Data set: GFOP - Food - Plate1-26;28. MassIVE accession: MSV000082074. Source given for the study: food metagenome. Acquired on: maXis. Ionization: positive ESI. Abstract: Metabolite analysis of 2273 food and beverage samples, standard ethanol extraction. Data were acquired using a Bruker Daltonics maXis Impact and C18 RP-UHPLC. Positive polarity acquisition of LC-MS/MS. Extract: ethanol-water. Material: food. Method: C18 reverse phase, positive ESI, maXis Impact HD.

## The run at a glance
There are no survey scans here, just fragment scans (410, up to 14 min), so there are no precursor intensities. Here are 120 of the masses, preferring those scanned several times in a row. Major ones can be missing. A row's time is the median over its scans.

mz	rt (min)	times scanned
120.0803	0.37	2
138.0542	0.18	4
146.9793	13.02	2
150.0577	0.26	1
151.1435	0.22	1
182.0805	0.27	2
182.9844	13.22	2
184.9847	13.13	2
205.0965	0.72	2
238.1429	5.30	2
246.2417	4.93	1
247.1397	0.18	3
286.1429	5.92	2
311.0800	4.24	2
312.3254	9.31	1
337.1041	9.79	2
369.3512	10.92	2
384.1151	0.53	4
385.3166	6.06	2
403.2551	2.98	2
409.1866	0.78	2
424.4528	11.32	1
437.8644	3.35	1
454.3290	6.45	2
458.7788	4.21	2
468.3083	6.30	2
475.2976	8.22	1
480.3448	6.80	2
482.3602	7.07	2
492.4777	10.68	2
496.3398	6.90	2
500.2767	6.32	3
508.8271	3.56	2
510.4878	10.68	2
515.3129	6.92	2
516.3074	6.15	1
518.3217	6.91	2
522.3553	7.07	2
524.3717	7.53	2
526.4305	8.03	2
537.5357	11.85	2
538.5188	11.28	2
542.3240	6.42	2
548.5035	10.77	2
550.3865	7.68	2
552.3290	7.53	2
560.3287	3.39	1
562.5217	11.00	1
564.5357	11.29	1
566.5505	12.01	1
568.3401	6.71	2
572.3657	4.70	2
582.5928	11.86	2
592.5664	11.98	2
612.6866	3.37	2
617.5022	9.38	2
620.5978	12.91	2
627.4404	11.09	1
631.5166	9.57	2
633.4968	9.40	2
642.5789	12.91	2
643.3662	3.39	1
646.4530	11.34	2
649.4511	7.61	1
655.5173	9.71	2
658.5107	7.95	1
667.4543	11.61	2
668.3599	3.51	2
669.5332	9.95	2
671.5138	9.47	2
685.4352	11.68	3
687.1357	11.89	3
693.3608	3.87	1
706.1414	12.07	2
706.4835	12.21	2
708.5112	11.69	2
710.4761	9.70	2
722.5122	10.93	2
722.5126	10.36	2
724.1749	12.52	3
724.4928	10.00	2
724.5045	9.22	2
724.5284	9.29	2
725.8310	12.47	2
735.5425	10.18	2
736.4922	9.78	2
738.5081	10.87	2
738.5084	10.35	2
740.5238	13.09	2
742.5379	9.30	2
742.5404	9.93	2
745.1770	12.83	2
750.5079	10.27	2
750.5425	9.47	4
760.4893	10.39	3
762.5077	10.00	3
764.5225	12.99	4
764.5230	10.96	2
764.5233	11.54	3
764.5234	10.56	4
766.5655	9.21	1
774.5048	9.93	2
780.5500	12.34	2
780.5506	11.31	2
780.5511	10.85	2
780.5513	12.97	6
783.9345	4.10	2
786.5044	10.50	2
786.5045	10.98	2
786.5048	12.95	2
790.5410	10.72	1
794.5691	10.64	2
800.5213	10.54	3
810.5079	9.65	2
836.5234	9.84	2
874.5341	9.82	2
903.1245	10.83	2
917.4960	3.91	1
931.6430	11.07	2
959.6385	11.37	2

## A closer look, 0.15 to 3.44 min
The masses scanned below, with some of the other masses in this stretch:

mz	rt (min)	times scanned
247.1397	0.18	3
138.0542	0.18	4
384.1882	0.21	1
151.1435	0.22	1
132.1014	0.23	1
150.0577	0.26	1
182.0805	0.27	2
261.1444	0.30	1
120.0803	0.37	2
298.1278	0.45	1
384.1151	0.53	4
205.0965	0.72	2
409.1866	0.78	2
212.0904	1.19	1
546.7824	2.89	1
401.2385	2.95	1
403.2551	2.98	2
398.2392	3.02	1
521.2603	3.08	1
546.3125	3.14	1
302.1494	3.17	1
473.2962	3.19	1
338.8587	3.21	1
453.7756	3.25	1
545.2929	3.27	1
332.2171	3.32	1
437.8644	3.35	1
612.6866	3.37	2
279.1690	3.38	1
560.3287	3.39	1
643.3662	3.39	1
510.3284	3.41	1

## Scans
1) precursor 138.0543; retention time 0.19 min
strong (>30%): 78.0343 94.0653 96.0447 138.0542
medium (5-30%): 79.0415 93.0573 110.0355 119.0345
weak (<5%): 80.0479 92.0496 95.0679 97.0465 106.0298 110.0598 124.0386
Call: Tentative: Homarine (C7H7NO2, [M+H]+), C[n+]1ccccc1C(=O)[O-], or a close isomer.
Peaks: 138.0542 precursor | 124.0386 C6H6NO2+ (loss of CH2) | 110.0598 C6H8NO+ (loss of CO) | 96.0447 C5H6NO+ (loss of C2H2O) | 94.0653 C6H8N+ (loss of CO2) | 93.0573 C6H7N+• | 78.0343 C5H4N+ (loss of C2H4O2)

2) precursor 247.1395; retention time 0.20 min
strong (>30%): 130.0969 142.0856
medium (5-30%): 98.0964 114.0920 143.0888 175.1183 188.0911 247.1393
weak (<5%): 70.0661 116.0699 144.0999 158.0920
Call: C9H18N4O4, [M+H]+: Octopine or an isomer (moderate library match). CC(NC(CCCN=C(N)N)C(=O)O)C(=O)O.
Peaks: 247.1393 precursor | 188.0911 C8H14NO4+ (loss of CH5N3) | 175.1183 C6H15N4O2+ (loss of C3H4O2) | 158.0920 C6H12N3O2+ (loss of C3H7NO2) | 142.0856 C7H12NO2+ | 130.0969 C5H12N3O+ | 116.0699 C5H10NO2+ | 98.0964 C6H12N+

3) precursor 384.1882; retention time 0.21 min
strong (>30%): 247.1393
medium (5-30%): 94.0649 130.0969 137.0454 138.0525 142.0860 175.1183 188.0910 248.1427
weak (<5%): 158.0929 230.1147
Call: Low-mass fragments fit 142.0860 C7H12NO2+, 94.0649 C6H8N+.

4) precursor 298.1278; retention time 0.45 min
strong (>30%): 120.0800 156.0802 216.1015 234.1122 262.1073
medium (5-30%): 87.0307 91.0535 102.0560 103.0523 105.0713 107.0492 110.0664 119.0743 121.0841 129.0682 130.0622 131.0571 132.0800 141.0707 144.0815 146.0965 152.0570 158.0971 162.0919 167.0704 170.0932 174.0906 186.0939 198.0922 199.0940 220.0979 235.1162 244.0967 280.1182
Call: C14H20NO6+; most likely C14H19NO6 as [M+H]+. No structure assigned. Class: Carboxylic acids and derivatives.
Peaks: 280.1182 C14H18NO5+ (loss of H2O) | 262.1073 C14H16NO4+ (loss of 2 H2O) | 244.0967 C14H14NO3+ (loss of 3 H2O) | 234.1122 C13H16NO3+ (loss of CH2O2 + H2O) | 216.1015 C13H14NO2+ | 174.0906 C11H12NO+ | 167.0704 C9H11O3+ | 156.0802 C11H10N+ | 146.0965 C10H12N+ | 132.0800 C9H10N+ | 129.0682 C10H9+ | 120.0800 C8H10N+ | 107.0492 C7H7O+ | 91.0535 C7H7+
Structure candidates for C14H19NO6 [M+H]+, most likely first: O=C(O)C(Cc1ccccc1)NCC1(O)OCC(O)C1O 0.28 | O=CC(NC(Cc1ccccc1)C(=O)O)C(O)C(O)CO (in silico) 0.05 | O=C(O)C(Cc1ccccc1)N=CC(O)C(O)C(O)CO (in silico) 0.03 | something else 0.64

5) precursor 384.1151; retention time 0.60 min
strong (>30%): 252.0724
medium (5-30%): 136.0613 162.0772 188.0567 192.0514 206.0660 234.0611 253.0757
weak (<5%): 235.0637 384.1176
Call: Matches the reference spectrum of S-N6-succinyladenosine. Formula C14H17N5O8, ion [M+H]+, structure OC(=O)CC(Nc1ncnc2c1ncn2C1OC(CO)C(O)C1O)C(=O)O.
Peaks: 384.1176 precursor | 252.0724 C9H10N5O4+ from *n1cnc2c(NC(CC(=O)O)C(=O)O)ncnc21 | 234.0611 C9H8N5O3+ | 192.0514 C7H6N5O2+ | 162.0772 C7H8N5+ | 136.0613 C5H6N5+ protonated adenine

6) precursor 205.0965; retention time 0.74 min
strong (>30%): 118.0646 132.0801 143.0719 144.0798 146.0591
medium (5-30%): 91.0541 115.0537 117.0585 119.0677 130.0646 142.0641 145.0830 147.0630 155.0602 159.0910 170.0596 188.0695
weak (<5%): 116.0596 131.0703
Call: Level 2: Tryptophan | C11H12N2O2 | [M+H]+ | NC(Cc1c[nH]c2ccccc12)C(=O)O.
Peaks: 188.0695 C11H10NO2+ (loss of NH3) | 170.0596 C11H8NO+ (loss of H2O + NH3) | 159.0910 C10H11N2+ tryptophan immonium | 146.0591 C9H8NO+ (loss of C2H5NO) | 144.0798 C10H10N+ (loss of CH3NO2) | 143.0719 C10H9N+• | 142.0641 C10H8N+ (loss of CH5NO2) | 132.0801 C9H10N+ from *Cc1c[nH]c2ccccc12 | 130.0646 C9H8N+ indolylmethyl (quinolinium) | 118.0646 C8H8N+ from *c1c[nH]c2ccccc12 | 115.0537 C9H7+ (loss of C2H6N2O2) | 91.0541 C7H7+

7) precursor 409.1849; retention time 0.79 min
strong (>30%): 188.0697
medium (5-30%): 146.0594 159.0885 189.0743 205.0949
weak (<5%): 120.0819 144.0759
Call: Appears at about the same time as scan 6, and together they fit one molecule, C11H12N2O2, as [M+H]+ there and [2M+H]+ here. So this ion is probably C22H25N4O4+.
Peaks: 205.0949 C11H13N2O2+ | 188.0697 C11H10NO2+ | 146.0594 C9H8NO+

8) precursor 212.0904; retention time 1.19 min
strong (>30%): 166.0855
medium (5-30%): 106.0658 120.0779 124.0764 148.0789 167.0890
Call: Tentative formulas, best first: C10H14NO4+, score 0.35.

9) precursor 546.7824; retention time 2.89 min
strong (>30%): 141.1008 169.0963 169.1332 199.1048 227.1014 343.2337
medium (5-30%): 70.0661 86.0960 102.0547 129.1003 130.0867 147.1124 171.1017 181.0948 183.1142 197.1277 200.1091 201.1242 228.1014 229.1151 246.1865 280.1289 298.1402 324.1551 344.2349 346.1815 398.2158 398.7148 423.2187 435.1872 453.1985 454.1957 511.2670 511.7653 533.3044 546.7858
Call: Low-mass fragments fit 171.1017 C9H15O3+, 169.1332 C9H17N2O+, 102.0547 C4H8NO2+, 86.0960 C5H12N+.

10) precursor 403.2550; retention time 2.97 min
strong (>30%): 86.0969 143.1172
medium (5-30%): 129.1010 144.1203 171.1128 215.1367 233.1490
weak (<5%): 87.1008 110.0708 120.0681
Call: C18H35N4O6+; most likely C18H34N4O6 as [M+H]+. No structure assigned.
Peaks: 233.1490 C10H21N2O4+ | 215.1367 C10H19N2O3+ | 171.1128 C8H15N2O2+ | 143.1172 C7H15N2O+ | 129.1010 C6H13N2O+ | 110.0708 C5H8N3+ | 86.0969 C5H12N+

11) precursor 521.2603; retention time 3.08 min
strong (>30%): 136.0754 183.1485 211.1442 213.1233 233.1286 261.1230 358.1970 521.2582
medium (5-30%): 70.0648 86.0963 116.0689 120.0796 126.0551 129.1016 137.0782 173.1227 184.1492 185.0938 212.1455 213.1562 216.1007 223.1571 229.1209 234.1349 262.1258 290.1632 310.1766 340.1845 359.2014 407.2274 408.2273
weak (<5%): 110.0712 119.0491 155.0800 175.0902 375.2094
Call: C25H37N4O8+; most likely C25H36N4O8 as [M+H]+. No structure assigned.
Peaks: 521.2582 precursor | 408.2273 C24H30N3O3+ | 407.2274 C20H31N4O5+ | 375.2094 C17H31N2O7+ | 340.1845 C16H26N3O5+ | 261.1230 C14H17N2O3+ | 233.1286 C13H17N2O2+ | 229.1209 C15H17O2+ | 216.1007 C13H14NO2+ | 213.1233 C10H17N2O3+ | 211.1442 C11H19N2O2+ | 183.1485 C10H19N2O+ | 155.0800 C7H11N2O2+ | 136.0754 C8H10NO+ | 129.1016 C6H13N2O+ | 126.0551 C6H8NO2+ | 120.0796 C8H10N+ | 119.0491 C8H7O+ | 110.0712 C5H8N3+ | 86.0963 C5H12N+ | 70.0648 C4H8N+
Structure candidates for C25H36N4O8 [M+H]+, most likely first: CC(C)CC(NC(=O)C1CCCN1C(=O)C(N)Cc1ccc(O)cc1)C(=O)NC(CCC(=O)O)C(=O)O (in silico) 0.11 | CCC(C)C(NC(=O)C1CCCN1C(=O)C(N)Cc1ccc(O)cc1)C(=O)NC(CCC(=O)O)C(=O)O (in silico) 0.08 | something else 0.81

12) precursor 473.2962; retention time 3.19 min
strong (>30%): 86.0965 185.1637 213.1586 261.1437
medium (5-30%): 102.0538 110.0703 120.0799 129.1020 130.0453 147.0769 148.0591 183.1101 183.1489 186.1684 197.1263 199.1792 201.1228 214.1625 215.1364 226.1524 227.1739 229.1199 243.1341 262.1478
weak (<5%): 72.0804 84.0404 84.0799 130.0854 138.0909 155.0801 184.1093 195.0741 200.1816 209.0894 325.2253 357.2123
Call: C22H41N4O7+; most likely C22H40N4O7 as [M+H]+. No structure assigned.
Peaks: 325.2253 C21H29N2O+ | 261.1437 C11H21N2O5+ | 243.1341 C11H19N2O4+ | 227.1739 C12H23N2O2+ | 213.1586 C11H21N2O2+ | 201.1228 C9H17N2O3+ | 199.1792 C11H23N2O+ | 197.1263 C10H17N2O2+ | 185.1637 C10H21N2O+ | 183.1489 C10H19N2O+ | 155.0801 C7H11N2O2+ | 148.0591 C5H10NO4+ | 129.1020 C6H13N2O+ | 120.0799 C8H10N+ | 110.0703 C5H8N3+ | 102.0538 C4H8NO2+ | 86.0965 C5H12N+ | 84.0799 C5H10N+ | 72.0804 C4H10N+

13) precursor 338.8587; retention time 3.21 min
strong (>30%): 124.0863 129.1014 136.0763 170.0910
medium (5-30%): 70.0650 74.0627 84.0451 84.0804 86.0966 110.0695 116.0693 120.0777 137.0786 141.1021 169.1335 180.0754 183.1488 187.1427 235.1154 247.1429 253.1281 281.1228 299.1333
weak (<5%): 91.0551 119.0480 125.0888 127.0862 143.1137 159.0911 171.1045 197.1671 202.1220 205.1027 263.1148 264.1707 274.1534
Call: Low-mass fragments fit 116.0693 C5H10NO2+, 86.0966 C5H12N+, 84.0804 C5H10N+, 70.0650 C4H8N+. Commonly read as 84.0804 (lysine or pipecolate immonium), though other structures fit.

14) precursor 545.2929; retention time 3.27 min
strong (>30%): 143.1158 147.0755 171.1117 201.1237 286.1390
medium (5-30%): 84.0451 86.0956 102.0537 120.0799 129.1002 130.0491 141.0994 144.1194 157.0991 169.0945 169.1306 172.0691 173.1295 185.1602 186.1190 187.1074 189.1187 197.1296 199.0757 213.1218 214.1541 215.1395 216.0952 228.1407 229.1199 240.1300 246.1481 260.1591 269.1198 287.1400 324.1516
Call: C23H41N6O9+; most likely C23H40N6O9 as [M+H]+. No structure assigned.
Peaks: 286.1390 C12H20N3O5+ | 269.1198 C6H17N6O6+ | 260.1591 C11H22N3O4+ | 246.1481 C15H20NO2+ | 240.1300 C6H18N5O5+ | 215.1395 C13H17N3+• | 214.1541 C10H20N3O2+ | 213.1218 C10H17N2O3+ | 187.1074 C8H15N2O3+ | 171.1117 C8H15N2O2+ | 169.0945 C6H11N5O+• | 147.0755 C5H11N2O3+ | 130.0491 C5H8NO3+ | 120.0799 C8H10N+ | 102.0537 C4H8NO2+ | 86.0956 C5H12N+

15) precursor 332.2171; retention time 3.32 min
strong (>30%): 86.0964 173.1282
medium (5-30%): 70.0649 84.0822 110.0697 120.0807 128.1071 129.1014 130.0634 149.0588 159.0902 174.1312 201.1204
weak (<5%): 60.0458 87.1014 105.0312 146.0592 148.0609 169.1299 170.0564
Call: C15H30N3O5+; most likely C15H29N3O5 as [M+H]+. No structure assigned.
Peaks: 173.1282 C8H17N2O2+ | 159.0902 C10H11N2+ | 149.0588 C9H9O2+ | 129.1014 C6H13N2O+ | 128.1071 C7H14NO+ | 120.0807 C8H10N+ | 110.0697 C5H8N3+ | 86.0964 C5H12N+ | 70.0649 C4H8N+
Structure candidates for C15H29N3O5 [M+H]+, most likely first: Ser-Leu-Leu, CC(C)CC(NC(=O)C(CC(C)C)NC(=O)C(N)CO)C(=O)O 0.15 | Ser-Ile-Leu, CCC(C)C(NC(=O)C(N)CO)C(=O)NC(CC(C)C)C(=O)O 0.05 | Ser-Leu-Ile, CCC(C)C(NC(=O)C(CC(C)C)NC(=O)C(N)CO)C(=O)O 0.04 | Ser-Ile-Ile, CCC(C)C(NC(=O)C(NC(=O)C(N)CO)C(C)CC)C(=O)O 0.04 | something else 0.72

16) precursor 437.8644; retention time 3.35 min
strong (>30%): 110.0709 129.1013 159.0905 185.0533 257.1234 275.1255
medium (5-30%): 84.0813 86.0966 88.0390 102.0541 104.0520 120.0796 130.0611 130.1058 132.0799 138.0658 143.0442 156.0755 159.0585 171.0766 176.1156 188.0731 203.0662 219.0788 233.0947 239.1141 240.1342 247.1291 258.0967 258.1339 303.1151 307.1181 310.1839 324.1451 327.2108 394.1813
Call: Low-mass fragments fit 159.0905 C10H11N2+, 156.0755 C6H10N3O2+, 143.0442 C5H7N2O3+, 132.0799 C9H10N+, 120.0796 C8H10N+, 102.0541 C4H8NO2+, 88.0390 C3H6NO2+, 86.0966 C5H12N+, 84.0813 C5H10N+. Commonly read as 159.0905 (tryptophan immonium), 120.0796 (phenylalanine immonium), 86.0966 (leucine or isoleucine immonium), though other structures fit.

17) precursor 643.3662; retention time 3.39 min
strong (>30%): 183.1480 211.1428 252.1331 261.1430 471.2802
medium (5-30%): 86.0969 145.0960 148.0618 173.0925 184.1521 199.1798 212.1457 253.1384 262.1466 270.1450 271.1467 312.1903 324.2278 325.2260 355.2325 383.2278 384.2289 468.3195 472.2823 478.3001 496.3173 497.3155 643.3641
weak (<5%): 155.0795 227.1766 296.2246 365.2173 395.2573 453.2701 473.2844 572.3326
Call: Low-mass fragments fit 145.0960 C6H13N2O2+, 86.0969 C5H12N+. Tentative formulas, best first: C29H51N6O10+, score 0.24.

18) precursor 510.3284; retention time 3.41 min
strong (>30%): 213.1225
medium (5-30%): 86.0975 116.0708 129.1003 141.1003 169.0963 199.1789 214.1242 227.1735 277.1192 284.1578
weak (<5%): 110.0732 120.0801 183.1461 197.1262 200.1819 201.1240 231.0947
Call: C25H44N5O6+; most likely C25H43N5O6 as [M+H]+. No structure assigned. Class: Polypeptides.
Peaks: 284.1578 C13H22N3O4+ | 227.1735 C12H23N2O2+ | 213.1225 C10H17N2O3+ | 199.1789 C11H23N2O+ | 169.0963 C8H13N2O2+ | 120.0801 C8H10N+ | 116.0708 C5H10NO2+

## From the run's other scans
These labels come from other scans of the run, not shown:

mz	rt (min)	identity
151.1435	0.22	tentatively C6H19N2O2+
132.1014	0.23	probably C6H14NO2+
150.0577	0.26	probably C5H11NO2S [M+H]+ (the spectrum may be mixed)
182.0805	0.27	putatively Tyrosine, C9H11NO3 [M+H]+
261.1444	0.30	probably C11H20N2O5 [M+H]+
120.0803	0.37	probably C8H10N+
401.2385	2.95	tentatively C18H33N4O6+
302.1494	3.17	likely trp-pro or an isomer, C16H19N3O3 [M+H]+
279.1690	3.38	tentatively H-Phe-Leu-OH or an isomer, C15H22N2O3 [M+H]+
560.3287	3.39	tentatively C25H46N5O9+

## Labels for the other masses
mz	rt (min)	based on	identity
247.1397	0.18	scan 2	tentatively Octopine or an isomer, C9H18N4O4 [M+H]+
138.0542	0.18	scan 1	tentatively Homarine or an isomer, C7H7NO2 [M+H]+
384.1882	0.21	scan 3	no label
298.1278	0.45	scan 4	probably C14H19NO6 [M+H]+
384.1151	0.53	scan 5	putatively S-N6-succinyladenosine, C14H17N5O8 [M+H]+
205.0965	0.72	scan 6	putatively Tryptophan, C11H12N2O2 [M+H]+
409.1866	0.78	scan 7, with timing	probably [2M+H]+ of the molecule that gives 205.0965 (putatively Tryptophan)
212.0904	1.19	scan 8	no label
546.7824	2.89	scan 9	no label
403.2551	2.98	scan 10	probably C18H34N4O6 [M+H]+
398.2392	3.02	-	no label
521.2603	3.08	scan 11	probably C25H36N4O8 [M+H]+
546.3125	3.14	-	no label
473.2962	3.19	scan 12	probably C22H40N4O7 [M+H]+
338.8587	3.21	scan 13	no label
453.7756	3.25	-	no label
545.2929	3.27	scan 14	probably C23H40N6O9 [M+H]+
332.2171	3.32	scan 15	probably C15H29N3O5 [M+H]+
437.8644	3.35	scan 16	no label
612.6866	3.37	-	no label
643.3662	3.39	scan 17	no label
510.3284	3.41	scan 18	probably C25H43N5O6 [M+H]+

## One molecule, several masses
- At 0.72 min, 2 masses probably come from one molecule, putatively Tryptophan (C11H12N2O2): 205.0965 [M+H]+ and 409.1866 [2M+H]+.